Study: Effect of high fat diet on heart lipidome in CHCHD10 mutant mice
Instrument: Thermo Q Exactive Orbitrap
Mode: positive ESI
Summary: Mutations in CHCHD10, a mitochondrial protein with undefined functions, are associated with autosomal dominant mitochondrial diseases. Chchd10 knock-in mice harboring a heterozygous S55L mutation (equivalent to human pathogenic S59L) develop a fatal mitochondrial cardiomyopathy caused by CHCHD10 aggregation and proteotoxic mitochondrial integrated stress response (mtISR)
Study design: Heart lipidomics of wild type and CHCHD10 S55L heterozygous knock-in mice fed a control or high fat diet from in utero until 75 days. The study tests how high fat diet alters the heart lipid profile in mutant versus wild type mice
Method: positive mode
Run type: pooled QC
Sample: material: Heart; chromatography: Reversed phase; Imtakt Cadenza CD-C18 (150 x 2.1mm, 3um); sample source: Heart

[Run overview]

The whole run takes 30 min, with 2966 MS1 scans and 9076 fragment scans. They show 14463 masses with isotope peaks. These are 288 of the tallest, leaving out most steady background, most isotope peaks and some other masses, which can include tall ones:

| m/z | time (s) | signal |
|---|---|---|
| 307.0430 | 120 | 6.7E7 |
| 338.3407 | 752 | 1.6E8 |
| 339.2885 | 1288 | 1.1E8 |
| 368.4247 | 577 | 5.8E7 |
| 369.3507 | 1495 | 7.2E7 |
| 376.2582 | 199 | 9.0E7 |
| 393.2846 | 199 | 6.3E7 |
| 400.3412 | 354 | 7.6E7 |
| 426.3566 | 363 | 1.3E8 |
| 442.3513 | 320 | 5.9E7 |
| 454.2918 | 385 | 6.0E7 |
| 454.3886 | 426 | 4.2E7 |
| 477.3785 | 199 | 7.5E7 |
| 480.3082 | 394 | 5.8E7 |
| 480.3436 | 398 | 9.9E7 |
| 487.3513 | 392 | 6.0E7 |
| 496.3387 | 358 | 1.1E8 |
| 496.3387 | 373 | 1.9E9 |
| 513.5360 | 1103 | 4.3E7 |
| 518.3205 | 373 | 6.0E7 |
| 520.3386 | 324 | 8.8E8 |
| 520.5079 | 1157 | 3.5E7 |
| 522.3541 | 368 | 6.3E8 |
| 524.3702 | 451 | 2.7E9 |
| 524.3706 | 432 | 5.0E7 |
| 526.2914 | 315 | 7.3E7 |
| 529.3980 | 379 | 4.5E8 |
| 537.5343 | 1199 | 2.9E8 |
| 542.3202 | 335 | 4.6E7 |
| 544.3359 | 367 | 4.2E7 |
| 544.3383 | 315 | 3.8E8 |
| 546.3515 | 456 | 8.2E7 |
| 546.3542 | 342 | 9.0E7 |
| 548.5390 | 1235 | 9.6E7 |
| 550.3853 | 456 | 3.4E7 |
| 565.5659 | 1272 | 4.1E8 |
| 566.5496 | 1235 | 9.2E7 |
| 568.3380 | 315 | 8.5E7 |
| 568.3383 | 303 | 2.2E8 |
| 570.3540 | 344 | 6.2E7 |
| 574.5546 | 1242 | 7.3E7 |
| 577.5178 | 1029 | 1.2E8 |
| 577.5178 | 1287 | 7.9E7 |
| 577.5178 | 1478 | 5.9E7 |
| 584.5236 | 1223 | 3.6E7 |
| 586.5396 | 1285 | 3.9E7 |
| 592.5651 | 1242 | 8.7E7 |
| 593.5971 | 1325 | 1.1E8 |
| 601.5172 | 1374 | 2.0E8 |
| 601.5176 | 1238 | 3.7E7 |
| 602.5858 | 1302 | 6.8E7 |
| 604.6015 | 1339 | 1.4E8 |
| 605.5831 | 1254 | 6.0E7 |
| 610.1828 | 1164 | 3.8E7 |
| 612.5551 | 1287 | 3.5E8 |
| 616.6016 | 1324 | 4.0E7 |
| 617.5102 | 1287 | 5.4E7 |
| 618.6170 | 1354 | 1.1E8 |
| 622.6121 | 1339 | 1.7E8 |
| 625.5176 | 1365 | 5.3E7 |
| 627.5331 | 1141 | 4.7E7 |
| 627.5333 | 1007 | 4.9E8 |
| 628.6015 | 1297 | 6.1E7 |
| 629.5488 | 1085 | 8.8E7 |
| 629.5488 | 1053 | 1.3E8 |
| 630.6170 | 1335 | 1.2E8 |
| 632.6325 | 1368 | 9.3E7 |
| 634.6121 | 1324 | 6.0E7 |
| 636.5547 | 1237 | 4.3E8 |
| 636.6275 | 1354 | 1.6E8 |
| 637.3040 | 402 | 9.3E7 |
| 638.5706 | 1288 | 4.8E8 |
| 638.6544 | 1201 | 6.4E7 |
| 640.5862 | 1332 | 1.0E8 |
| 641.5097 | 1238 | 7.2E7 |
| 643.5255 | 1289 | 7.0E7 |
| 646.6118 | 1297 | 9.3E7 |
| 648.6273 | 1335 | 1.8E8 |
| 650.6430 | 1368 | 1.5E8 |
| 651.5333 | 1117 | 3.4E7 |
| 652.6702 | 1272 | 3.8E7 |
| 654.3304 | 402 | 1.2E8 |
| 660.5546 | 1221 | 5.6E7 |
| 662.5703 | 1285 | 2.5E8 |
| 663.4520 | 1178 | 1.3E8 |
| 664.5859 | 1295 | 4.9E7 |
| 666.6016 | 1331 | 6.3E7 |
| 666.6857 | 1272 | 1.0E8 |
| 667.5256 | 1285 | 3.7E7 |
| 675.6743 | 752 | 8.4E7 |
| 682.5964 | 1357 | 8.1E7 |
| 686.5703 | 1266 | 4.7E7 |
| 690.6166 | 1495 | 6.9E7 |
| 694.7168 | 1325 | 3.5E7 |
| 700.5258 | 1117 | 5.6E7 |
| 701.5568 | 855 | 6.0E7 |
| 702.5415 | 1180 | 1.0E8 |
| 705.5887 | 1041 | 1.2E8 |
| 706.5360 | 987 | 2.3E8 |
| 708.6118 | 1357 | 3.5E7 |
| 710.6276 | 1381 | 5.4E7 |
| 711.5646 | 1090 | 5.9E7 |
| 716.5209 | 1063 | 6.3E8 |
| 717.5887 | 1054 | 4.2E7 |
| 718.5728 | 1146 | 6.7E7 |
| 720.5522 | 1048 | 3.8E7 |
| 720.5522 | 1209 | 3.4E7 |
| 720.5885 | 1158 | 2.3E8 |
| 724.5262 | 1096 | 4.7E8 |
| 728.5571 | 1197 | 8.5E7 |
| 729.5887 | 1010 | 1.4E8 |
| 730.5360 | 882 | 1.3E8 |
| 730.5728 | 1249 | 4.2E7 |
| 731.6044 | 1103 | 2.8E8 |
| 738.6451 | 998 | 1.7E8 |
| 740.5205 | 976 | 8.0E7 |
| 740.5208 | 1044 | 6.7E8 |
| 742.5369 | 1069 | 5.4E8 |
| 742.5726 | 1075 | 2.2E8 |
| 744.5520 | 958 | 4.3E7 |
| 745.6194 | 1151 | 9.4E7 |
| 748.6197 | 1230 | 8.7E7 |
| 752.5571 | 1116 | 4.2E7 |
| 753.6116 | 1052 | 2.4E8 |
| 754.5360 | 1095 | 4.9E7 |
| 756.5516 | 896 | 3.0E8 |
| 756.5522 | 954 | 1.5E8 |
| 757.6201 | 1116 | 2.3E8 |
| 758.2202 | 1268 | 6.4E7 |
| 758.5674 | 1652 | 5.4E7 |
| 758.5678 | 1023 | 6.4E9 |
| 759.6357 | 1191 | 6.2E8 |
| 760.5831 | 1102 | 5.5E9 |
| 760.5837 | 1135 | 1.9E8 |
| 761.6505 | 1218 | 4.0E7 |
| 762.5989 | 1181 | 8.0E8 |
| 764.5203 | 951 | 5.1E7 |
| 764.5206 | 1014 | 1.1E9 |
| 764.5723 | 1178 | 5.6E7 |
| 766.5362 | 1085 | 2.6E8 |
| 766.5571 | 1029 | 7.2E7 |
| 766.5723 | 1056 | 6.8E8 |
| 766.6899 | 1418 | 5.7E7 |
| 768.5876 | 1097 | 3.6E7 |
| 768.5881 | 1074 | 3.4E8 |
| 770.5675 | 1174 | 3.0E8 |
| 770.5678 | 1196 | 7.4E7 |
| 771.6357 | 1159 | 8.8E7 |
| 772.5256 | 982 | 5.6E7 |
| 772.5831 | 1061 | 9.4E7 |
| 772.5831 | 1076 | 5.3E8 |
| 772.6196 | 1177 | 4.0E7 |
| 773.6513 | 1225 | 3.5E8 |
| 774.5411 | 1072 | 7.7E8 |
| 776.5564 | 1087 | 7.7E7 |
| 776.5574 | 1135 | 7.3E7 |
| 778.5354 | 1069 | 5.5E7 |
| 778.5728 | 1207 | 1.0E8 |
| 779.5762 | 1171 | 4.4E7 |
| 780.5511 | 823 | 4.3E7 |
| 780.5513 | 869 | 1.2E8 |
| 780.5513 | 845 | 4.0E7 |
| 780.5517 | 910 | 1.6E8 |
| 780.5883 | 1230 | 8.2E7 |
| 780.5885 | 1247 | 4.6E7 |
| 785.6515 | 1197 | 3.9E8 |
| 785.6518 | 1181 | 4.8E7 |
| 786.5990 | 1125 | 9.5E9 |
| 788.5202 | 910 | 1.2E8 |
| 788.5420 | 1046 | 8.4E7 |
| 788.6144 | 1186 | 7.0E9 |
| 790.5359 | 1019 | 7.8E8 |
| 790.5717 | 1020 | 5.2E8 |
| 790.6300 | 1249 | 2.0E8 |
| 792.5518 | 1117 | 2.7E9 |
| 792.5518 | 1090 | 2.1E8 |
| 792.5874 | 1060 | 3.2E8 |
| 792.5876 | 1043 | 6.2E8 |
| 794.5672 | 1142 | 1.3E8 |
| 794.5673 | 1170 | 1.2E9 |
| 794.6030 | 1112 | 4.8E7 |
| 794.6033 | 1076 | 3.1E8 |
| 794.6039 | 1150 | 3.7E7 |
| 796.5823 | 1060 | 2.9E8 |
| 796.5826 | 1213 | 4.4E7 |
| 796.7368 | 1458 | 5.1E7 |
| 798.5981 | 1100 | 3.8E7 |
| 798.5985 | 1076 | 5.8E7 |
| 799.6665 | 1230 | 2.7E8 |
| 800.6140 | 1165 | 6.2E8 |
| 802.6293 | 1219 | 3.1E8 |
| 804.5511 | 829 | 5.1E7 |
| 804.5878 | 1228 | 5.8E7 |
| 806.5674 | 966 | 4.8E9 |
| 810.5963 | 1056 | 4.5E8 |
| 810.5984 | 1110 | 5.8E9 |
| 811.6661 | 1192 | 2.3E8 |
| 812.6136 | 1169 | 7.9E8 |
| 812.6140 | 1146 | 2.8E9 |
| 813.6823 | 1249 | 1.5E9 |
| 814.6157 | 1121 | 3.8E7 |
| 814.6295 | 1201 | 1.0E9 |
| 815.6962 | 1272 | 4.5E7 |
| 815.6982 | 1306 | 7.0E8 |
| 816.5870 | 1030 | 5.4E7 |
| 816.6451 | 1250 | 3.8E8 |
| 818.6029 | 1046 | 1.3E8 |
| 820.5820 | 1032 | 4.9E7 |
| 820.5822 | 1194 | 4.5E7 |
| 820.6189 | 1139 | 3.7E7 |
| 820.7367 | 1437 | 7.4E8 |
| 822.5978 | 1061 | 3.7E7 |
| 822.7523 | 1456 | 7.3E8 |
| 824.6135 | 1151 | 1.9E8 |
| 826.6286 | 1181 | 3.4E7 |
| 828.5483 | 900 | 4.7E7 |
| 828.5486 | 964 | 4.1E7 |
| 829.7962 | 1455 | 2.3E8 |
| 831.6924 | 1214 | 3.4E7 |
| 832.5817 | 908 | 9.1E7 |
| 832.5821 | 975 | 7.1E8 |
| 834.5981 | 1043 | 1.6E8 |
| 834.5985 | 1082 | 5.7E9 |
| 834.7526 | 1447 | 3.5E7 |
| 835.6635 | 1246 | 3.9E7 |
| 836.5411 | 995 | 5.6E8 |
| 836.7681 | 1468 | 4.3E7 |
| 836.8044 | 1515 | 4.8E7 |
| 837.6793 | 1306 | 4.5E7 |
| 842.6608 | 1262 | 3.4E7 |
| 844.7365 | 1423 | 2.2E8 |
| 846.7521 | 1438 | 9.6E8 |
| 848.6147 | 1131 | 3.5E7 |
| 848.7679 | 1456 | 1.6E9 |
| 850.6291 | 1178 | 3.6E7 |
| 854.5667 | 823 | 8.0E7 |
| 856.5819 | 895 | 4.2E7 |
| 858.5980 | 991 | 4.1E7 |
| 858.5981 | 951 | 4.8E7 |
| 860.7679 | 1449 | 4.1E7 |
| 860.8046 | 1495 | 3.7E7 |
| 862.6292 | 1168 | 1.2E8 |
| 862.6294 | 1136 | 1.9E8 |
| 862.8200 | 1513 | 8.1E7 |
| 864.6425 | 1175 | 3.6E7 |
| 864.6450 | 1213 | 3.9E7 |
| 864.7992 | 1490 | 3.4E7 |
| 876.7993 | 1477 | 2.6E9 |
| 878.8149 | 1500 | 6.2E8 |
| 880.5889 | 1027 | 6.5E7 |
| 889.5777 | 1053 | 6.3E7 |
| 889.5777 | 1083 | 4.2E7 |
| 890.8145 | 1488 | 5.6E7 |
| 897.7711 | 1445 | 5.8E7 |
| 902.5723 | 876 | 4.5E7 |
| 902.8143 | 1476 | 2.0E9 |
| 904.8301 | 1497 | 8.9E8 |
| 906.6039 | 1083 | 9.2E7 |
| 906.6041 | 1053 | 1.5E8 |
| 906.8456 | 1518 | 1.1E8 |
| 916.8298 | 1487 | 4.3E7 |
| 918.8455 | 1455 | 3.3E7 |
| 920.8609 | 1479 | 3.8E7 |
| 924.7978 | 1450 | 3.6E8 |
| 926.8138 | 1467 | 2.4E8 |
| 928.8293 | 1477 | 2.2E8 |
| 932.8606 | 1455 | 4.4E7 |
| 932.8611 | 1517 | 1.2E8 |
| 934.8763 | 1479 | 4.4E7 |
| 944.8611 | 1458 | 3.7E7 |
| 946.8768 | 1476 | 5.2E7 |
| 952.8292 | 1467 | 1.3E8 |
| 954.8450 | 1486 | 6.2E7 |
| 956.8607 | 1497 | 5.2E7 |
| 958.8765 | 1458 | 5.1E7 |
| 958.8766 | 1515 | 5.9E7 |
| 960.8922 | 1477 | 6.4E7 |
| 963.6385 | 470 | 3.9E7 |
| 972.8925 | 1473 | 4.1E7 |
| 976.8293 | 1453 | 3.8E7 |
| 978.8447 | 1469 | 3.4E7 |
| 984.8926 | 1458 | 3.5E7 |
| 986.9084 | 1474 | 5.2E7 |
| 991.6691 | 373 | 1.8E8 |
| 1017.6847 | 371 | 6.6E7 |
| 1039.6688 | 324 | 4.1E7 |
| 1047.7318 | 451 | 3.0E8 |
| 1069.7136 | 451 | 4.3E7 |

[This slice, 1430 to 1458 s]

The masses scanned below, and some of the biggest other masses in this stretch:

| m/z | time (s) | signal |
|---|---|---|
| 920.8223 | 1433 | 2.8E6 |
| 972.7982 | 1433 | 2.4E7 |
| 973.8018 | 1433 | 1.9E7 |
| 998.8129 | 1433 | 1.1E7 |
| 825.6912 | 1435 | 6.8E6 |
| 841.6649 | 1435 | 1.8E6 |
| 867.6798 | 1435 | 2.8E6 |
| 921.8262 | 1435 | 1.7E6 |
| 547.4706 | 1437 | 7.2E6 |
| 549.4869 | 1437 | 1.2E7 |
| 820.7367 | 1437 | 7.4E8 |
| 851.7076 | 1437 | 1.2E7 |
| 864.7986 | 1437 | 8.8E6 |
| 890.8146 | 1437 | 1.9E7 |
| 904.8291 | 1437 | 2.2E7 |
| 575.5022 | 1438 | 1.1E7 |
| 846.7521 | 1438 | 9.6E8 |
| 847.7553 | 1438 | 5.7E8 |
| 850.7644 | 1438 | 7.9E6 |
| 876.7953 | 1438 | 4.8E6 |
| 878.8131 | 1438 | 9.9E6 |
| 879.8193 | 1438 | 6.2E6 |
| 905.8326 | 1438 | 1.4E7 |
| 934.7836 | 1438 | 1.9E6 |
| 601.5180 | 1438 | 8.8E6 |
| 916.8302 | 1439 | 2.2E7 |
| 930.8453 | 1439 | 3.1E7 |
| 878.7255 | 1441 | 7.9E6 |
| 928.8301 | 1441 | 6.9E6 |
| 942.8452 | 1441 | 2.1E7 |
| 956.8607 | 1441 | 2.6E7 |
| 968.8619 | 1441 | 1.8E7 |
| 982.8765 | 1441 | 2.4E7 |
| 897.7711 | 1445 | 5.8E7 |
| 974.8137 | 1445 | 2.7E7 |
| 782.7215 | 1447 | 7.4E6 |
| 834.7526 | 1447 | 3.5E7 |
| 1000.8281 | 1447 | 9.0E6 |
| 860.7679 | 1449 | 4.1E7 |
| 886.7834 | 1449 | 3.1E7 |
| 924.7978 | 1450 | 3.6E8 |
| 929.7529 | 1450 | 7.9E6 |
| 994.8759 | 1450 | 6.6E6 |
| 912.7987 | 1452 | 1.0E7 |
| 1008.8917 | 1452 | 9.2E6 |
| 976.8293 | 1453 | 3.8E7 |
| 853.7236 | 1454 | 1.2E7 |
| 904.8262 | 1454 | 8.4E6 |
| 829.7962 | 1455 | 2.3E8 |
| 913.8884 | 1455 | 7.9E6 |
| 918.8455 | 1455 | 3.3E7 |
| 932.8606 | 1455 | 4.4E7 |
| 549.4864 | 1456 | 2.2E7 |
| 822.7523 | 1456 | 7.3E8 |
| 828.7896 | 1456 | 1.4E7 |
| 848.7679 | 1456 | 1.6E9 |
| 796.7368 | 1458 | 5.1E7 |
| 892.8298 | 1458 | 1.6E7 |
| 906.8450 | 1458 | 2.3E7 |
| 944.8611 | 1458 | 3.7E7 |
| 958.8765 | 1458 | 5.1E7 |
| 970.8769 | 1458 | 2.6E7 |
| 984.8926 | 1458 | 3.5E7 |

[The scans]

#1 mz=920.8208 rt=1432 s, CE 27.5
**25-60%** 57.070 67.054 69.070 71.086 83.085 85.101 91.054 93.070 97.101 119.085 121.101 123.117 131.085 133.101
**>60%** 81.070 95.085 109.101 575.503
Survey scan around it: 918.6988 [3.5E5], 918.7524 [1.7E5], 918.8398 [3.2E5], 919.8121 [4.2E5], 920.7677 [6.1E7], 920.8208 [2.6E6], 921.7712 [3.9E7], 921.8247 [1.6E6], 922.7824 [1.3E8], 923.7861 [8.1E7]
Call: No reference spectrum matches. No confident formula. Fragments with one fitting formula: 133.101 C10H13+, 131.085 C10H11+, 123.117 C9H15+, 121.101 C9H13+, 119.085 C9H11+, 109.101 C8H13+, 97.101 C7H13+, 95.085 C7H11+, 93.070 C7H9+, 91.054 C7H7+, 85.101 C6H13+, 83.085 C6H11+, 81.070 C6H9+, 71.086 C5H11+, 69.070 C5H9+, 67.054 C5H7+, 57.070 C4H9+. The spectrum may be mixed.

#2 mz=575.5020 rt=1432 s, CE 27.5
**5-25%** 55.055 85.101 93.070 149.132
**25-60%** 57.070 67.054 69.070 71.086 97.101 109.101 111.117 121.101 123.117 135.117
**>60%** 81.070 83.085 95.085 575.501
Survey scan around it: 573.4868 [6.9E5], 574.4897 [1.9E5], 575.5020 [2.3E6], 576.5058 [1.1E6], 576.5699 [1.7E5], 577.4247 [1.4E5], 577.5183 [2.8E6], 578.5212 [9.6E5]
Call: Composition C37H67O4+; not identified further.
Peaks:
  575.501 precursor
  149.132 C11H17+
  135.117 C10H15+
  123.117 C9H15+
  121.101 C9H13+
  111.117 C8H15+
  109.101 C8H13+
  97.101 C7H13+
  95.085 C7H11+
  93.070 C7H9+
  85.101 C6H13+
  83.085 C6H11+
  81.070 C6H9+
  71.086 C5H11+
  69.070 C5H9+
  67.054 C5H7+
  57.070 C4H9+
  55.055 C4H7+

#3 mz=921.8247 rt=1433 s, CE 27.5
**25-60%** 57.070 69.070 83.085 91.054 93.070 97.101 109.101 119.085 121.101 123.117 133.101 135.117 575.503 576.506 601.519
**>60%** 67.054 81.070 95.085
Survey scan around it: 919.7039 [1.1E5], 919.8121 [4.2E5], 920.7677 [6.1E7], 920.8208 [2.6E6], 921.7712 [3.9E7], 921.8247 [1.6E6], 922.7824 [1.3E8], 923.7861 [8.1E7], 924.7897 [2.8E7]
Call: Ion formula probably C61H109O5+. The spectrum may be mixed.
Peaks:
  601.519 C39H69O4+
  575.503 C37H67O4+
  135.117 C10H15+
  133.101 C10H13+
  123.117 C9H15+
  121.101 C9H13+
  119.085 C9H11+
  109.101 C8H13+
  97.101 C7H13+
  95.085 C7H11+
  93.070 C7H9+
  91.054 C7H7+
  83.085 C6H11+
  81.070 C6H9+
  69.070 C5H9+
  67.054 C5H7+
  57.070 C4H9+

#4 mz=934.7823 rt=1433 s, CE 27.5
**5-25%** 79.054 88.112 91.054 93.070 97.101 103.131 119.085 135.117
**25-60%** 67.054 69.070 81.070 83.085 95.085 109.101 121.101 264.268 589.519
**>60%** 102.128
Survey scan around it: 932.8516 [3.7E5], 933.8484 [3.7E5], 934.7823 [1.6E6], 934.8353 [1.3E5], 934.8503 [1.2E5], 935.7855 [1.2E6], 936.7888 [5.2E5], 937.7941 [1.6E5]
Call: Ion formula probably C60H104NO6+.
Peaks:
  589.519 C38H69O4+
  264.268 C18H34N+
  135.117 C10H15+
  121.101 C9H13+
  119.085 C9H11+
  109.101 C8H13+
  97.101 C7H13+
  95.085 C7H11+
  93.070 C7H9+
  91.054 C7H7+
  83.085 C6H11+
  81.070 C6H9+
  79.054 C6H7+
  69.070 C5H9+
  67.054 C5H7+

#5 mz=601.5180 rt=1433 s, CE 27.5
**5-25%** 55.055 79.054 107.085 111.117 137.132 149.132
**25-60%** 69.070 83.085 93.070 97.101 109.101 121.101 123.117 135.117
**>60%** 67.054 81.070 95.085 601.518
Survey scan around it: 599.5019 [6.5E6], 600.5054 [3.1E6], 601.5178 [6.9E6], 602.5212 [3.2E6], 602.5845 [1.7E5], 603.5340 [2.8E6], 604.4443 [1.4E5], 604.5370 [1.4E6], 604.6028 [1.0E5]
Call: Composition C39H69O4+; not identified further. Class: Glycerolipids.
Peaks:
  601.518 precursor
  149.132 C11H17+
  137.132 C10H17+
  135.117 C10H15+
  123.117 C9H15+
  121.101 C9H13+
  111.117 C8H15+
  109.101 C8H13+
  107.085 C8H11+
  97.101 C7H13+
  95.085 C7H11+
  93.070 C7H9+
  83.085 C6H11+
  81.070 C6H9+
  79.054 C6H7+
  69.070 C5H9+
  67.054 C5H7+
  55.055 C4H7+

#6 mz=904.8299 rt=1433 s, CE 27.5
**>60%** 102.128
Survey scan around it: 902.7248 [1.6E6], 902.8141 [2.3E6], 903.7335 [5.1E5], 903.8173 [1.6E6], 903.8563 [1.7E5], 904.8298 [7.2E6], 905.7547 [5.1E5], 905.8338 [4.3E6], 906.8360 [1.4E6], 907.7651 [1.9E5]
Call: Ion formula probably C57H110NO6+.

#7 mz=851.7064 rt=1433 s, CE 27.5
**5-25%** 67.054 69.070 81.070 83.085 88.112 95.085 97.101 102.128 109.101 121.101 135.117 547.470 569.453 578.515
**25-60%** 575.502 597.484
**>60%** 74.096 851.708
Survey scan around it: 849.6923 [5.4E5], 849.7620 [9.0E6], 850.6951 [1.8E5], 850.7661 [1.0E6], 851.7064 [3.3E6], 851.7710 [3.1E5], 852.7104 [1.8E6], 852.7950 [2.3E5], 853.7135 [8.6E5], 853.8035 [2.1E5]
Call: Ion formula probably C53H96NaO6+. Class: Glycerolipids.
Peaks:
  851.708 precursor
  597.484 C37H66NaO4+
  569.453 C35H62NaO4+
  135.117 C10H15+
  121.101 C9H13+
  109.101 C8H13+
  97.101 C7H13+
  95.085 C7H11+
  83.085 C6H11+
  81.070 C6H9+
  69.070 C5H9+
  67.054 C5H7+

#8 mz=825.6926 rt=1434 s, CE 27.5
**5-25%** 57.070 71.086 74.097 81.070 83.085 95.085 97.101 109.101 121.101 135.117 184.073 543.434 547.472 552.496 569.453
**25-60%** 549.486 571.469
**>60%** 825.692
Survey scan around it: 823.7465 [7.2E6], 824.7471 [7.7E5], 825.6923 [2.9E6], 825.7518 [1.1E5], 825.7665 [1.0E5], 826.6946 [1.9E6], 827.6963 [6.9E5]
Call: Ion formula probably C51H94NaO6+.
Peaks:
  825.692 precursor
  569.453 C35H62NaO4+
  547.472 C35H63O4+
  135.117 C10H15+
  121.101 C9H13+
  109.101 C8H13+
  97.101 C7H13+
  95.085 C7H11+
  83.085 C6H11+
  81.070 C6H9+
  71.086 C5H11+
  57.070 C4H9+

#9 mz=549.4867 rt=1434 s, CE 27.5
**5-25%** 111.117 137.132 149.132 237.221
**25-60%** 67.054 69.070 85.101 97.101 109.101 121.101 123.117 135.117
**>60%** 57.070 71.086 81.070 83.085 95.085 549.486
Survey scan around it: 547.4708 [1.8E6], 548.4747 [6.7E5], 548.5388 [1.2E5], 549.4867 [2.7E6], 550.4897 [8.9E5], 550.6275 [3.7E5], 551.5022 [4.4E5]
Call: Appears at about the same time as scan 8, which has this ion among its fragments, so it may be a piece formed before the scan. From this scan alone: Composition C35H65O4+; not identified further.
Peaks:
  549.486 precursor
  237.221 C16H29O+
  149.132 C11H17+
  137.132 C10H17+
  135.117 C10H15+
  123.117 C9H15+
  121.101 C9H13+
  111.117 C8H15+
  109.101 C8H13+
  97.101 C7H13+
  95.085 C7H11+
  85.101 C6H13+
  83.085 C6H11+
  81.070 C6H9+
  71.086 C5H11+
  69.070 C5H9+
  67.054 C5H7+
  57.070 C4H9+

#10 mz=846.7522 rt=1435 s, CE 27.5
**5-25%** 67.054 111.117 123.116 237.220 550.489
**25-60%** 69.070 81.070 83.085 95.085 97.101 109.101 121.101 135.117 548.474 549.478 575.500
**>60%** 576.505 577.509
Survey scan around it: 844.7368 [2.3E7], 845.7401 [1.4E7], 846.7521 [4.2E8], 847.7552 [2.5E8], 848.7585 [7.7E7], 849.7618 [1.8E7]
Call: Appears at about the same time as scan 7, and together they fit one molecule, C53H96O6, as [M+Na]+ there and [M+NH4]+ here. triacylglycerol; TG 50:3; C53H96O6; [M+NH4]+. Only the total of carbons and double bonds is known.
Peaks:
  237.220 C16H29O+
  135.117 C10H15+
  123.116 C9H15+
  121.101 C9H13+
  111.117 C8H15+
  109.101 C8H13+
  97.101 C7H13+
  95.085 C7H11+
  83.085 C6H11+
  81.070 C6H9+
  69.070 C5H9+
  67.054 C5H7+

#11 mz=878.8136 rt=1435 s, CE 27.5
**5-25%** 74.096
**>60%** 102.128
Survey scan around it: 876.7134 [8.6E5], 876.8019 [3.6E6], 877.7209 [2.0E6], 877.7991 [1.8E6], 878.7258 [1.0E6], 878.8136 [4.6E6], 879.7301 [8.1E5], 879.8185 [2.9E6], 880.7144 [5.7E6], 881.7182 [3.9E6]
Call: Ion formula probably C55H108NO6+. This scan alone may not settle the call.

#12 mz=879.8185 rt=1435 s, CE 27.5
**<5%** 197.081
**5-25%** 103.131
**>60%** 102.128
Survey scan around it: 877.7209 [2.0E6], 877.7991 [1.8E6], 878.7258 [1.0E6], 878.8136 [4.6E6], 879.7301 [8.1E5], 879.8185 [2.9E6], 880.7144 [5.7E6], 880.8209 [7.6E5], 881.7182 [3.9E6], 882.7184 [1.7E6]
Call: Ion formula probably C55H108NO6+. The selected precursor is its M+1 isotope peak.

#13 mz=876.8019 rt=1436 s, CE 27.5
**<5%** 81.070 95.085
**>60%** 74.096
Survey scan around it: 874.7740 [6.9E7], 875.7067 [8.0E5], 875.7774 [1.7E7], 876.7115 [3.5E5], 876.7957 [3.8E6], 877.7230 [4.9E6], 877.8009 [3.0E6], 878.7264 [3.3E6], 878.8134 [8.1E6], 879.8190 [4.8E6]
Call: Ion formula probably C55H106NO6+. This scan alone may not settle the call.
Peaks:
  95.085 C7H11+
  81.070 C6H9+

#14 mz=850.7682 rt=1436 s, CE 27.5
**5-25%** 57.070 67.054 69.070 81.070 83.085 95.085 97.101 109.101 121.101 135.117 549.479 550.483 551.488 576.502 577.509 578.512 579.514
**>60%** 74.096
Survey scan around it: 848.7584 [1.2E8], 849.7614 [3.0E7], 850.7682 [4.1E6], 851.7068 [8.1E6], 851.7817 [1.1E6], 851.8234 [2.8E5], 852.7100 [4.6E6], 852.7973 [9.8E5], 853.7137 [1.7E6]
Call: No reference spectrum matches. No confident formula. Fragments with one fitting formula: 135.117 C10H15+, 121.101 C9H13+, 109.101 C8H13+, 97.101 C7H13+, 95.085 C7H11+, 83.085 C6H11+, 81.070 C6H9+, 74.096 C4H12N+, 69.070 C5H9+, 67.054 C5H7+, 57.070 C4H9+.

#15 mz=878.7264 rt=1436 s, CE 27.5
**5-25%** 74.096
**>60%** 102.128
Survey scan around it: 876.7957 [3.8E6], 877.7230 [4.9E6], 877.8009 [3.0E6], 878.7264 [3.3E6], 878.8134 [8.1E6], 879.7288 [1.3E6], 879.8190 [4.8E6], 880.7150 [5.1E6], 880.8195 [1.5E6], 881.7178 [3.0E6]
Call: Ion formula probably C55H98NaO6+. The selected precursor is its M+1 isotope peak. The spectrum may be mixed.

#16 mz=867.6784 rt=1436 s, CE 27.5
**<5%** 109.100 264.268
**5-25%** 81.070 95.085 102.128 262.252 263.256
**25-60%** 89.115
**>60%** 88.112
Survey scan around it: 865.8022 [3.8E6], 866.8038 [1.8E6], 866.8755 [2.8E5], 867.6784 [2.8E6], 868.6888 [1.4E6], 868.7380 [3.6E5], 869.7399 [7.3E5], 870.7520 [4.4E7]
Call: Comes out with scan 10, and the two masses fit one molecule, C53H96O6, as [M+NH4]+ there and [M+K]+ here. Going by this scan only: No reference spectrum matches. No confident formula. Fragments with one fitting formula: 102.128 C6H16N+, 95.085 C7H11+, 88.112 C5H14N+, 81.070 C6H9+.

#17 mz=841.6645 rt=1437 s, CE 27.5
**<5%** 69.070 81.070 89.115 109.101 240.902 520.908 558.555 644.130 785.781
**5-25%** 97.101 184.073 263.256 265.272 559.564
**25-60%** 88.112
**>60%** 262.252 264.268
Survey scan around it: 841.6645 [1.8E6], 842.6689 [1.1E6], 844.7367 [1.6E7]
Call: Appears at about the same time as scan 8, and the two masses fit one molecule, C51H94O6, as [M+Na]+ there and [M+K]+ here. So this ion is probably C51H94KO6+.

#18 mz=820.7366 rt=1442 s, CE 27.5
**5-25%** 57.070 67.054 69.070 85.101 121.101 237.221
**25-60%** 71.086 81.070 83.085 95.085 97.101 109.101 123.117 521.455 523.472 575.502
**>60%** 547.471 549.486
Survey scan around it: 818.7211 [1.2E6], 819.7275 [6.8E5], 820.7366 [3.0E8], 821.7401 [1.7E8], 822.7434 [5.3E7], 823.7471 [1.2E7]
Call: Elutes with scan 8, and together they fit one molecule, C51H94O6, as [M+Na]+ there and [M+NH4]+ here. Level 3: TG 48:2 | C51H94O6 | [M+NH4]+.
Peaks:
  575.502 C37H67O4+
  549.486 C35H65O4+
  547.471 C35H63O4+
  523.472 C33H63O4+
  521.455 C33H61O4+
  237.221 C16H29O+
  123.117 C9H15+
  121.101 C9H13+
  109.101 C8H13+
  97.101 C7H13+
  95.085 C7H11+
  85.101 C6H13+
  83.085 C6H11+
  81.070 C6H9+
  71.086 C5H11+
  69.070 C5H9+
  67.054 C5H7+
  57.070 C4H9+

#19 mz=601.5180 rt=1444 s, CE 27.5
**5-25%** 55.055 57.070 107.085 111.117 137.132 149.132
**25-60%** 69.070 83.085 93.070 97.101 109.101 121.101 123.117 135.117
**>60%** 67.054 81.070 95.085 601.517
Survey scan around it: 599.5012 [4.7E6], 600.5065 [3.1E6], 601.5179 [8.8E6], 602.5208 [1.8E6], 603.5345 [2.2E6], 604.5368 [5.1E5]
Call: Composition C39H69O4+; not identified further. Class: Glycerolipids.
Peaks:
  601.517 precursor
  149.132 C11H17+
  137.132 C10H17+
  135.117 C10H15+
  123.117 C9H15+
  121.101 C9H13+
  111.117 C8H15+
  109.101 C8H13+
  107.085 C8H11+
  97.101 C7H13+
  95.085 C7H11+
  93.070 C7H9+
  83.085 C6H11+
  81.070 C6H9+
  69.070 C5H9+
  67.054 C5H7+
  57.070 C4H9+
  55.055 C4H7+

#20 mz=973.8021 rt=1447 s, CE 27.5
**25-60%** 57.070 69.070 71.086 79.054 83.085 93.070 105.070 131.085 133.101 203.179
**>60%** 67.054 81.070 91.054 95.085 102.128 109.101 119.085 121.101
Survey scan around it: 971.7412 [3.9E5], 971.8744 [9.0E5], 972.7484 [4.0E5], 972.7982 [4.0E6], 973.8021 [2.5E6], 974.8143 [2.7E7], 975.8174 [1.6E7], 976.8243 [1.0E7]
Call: Ion formula probably C63H106NO6+. The selected precursor is its M+1 isotope peak.

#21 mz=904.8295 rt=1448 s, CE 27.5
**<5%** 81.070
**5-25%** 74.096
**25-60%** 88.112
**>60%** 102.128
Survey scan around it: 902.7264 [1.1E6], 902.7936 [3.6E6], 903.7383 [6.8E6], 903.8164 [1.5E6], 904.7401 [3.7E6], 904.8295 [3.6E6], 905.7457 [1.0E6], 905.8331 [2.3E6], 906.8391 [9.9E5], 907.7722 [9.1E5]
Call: Ion formula probably C57H110NO6+. The spectrum may be mixed.
Peaks:
  81.070 C6H9+

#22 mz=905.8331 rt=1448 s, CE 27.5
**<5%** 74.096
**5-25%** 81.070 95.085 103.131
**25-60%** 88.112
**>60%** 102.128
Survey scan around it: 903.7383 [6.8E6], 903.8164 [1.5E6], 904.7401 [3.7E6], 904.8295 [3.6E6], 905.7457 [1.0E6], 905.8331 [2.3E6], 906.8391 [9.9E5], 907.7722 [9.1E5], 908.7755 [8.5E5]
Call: Ion formula probably C57H110NO6+. The selected precursor is its M+1 isotope peak.

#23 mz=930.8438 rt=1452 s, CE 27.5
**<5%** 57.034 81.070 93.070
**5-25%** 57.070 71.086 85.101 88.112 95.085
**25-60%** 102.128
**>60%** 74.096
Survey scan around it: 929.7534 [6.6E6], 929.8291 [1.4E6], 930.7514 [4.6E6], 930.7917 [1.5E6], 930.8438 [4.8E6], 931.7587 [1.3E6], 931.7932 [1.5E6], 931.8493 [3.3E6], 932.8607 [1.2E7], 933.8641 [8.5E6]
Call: Composition C59H112NO6+; not identified further. This scan alone may not settle the call. The spectrum may be mixed.
Peaks:
  95.085 C7H11+
  93.070 C7H9+
  85.101 C6H13+
  81.070 C6H9+
  71.086 C5H11+
  57.070 C4H9+
  57.034 C3H5O+

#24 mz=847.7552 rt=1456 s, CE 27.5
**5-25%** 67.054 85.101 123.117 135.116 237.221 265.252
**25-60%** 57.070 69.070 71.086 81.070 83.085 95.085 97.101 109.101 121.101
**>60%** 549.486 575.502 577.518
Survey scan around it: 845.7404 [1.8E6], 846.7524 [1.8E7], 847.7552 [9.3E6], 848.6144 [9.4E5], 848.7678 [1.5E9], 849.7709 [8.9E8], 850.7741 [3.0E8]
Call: Ion formula probably C53H100NO6+.

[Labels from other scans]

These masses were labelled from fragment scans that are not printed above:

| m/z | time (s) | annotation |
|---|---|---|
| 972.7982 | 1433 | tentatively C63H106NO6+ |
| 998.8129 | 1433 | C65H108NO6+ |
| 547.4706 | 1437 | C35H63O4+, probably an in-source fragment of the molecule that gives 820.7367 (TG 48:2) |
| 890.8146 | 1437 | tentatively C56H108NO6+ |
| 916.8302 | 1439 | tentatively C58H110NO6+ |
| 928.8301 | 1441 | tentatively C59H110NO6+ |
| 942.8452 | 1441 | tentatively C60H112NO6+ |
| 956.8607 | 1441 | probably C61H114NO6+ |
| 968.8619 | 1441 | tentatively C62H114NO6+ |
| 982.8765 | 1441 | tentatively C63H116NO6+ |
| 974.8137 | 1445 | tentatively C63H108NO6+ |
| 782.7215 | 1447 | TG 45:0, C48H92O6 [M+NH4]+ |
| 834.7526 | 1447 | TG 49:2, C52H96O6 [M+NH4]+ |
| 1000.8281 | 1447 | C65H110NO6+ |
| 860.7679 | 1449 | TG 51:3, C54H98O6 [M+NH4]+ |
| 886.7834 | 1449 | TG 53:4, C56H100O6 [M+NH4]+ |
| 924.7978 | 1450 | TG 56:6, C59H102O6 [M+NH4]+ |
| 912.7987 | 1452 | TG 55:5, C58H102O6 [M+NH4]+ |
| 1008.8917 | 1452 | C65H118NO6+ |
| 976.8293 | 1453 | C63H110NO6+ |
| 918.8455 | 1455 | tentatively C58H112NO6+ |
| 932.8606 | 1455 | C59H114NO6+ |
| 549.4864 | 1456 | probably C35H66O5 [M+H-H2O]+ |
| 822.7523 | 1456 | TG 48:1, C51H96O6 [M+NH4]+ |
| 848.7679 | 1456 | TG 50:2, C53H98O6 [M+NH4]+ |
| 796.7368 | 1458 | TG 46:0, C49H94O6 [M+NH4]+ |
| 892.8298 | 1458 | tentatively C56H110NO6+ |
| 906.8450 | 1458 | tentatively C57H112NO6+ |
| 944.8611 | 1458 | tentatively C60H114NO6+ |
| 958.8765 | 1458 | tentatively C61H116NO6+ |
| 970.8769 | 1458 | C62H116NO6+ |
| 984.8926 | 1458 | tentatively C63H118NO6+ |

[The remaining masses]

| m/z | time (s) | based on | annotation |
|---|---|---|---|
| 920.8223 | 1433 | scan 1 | unknown |
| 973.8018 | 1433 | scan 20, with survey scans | probably an isotope peak of 972.7982 |
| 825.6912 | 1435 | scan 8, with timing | probably [M+Na]+ of the molecule that gives 820.7367 (TG 48:2) |
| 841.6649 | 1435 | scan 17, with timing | probably [M+K]+ of the molecule that gives 820.7367 (TG 48:2) |
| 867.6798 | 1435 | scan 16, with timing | probably [M+K]+ of the molecule that gives 846.7521 (TG 50:3) |
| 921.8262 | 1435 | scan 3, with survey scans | probably an isotope peak of 920.8223, and not the ion that its scan alone suggests |
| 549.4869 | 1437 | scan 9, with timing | C35H65O4+, probably an in-source fragment of the molecule that gives 820.7367 (TG 48:2) |
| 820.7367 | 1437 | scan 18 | TG 48:2, C51H94O6 [M+NH4]+ |
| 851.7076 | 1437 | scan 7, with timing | probably [M+Na]+ of the molecule that gives 846.7521 (TG 50:3) |
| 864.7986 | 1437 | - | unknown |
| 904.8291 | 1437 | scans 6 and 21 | tentatively C57H110NO6+ |
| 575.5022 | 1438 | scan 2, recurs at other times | C37H67O4+ (perhaps background, or a peak's tail) |
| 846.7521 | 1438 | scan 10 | TG 50:3, C53H96O6 [M+NH4]+ |
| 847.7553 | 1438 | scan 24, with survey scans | probably an isotope peak of 846.7521 |
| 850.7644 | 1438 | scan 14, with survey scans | probably an isotope peak of 846.7521 |
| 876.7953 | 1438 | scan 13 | tentatively C55H106NO6+ |
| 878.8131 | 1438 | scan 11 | tentatively C55H108NO6+ |
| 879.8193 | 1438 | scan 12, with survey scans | probably an isotope peak of 878.8131 |
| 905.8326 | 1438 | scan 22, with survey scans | probably an isotope peak of 904.8291 |
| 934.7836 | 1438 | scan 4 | tentatively C60H104NO6+ |
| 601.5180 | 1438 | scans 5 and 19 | C39H69O4+ |
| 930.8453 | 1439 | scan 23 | probably C59H112NO6+ (the spectrum may be mixed) |
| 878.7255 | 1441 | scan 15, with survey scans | probably an isotope peak of 877.7232 |
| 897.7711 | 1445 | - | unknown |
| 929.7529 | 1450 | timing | probably [M+Na]+ of the molecule that gives 924.7978 (TG 56:6) |
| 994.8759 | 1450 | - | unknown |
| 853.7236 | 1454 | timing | probably [M+Na]+ of the molecule that gives 848.7679 (TG 50:2) |
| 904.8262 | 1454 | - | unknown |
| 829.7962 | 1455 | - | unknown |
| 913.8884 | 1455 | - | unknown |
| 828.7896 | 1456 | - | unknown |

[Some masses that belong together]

- At 1437 s, 5 masses probably come from one molecule, TG 48:2 (C51H94O6): 820.7367 [M+NH4]+, 825.6912 [M+Na]+, 841.6649 [M+K]+, 547.4706 fragment and 549.4869 fragment.
- At 1438 s, 3 masses probably come from one molecule, TG 50:3 (C53H96O6): 846.7521 [M+NH4]+, 851.7076 [M+Na]+ and 867.6798 [M+K]+.
- At 1450 s, 2 masses probably come from one molecule, TG 56:6 (C59H102O6): 924.7978 [M+NH4]+ and 929.7529 [M+Na]+.
- At 1456 s, 2 masses probably come from one molecule, TG 50:2 (C53H98O6): 848.7679 [M+NH4]+ and 853.7236 [M+Na]+.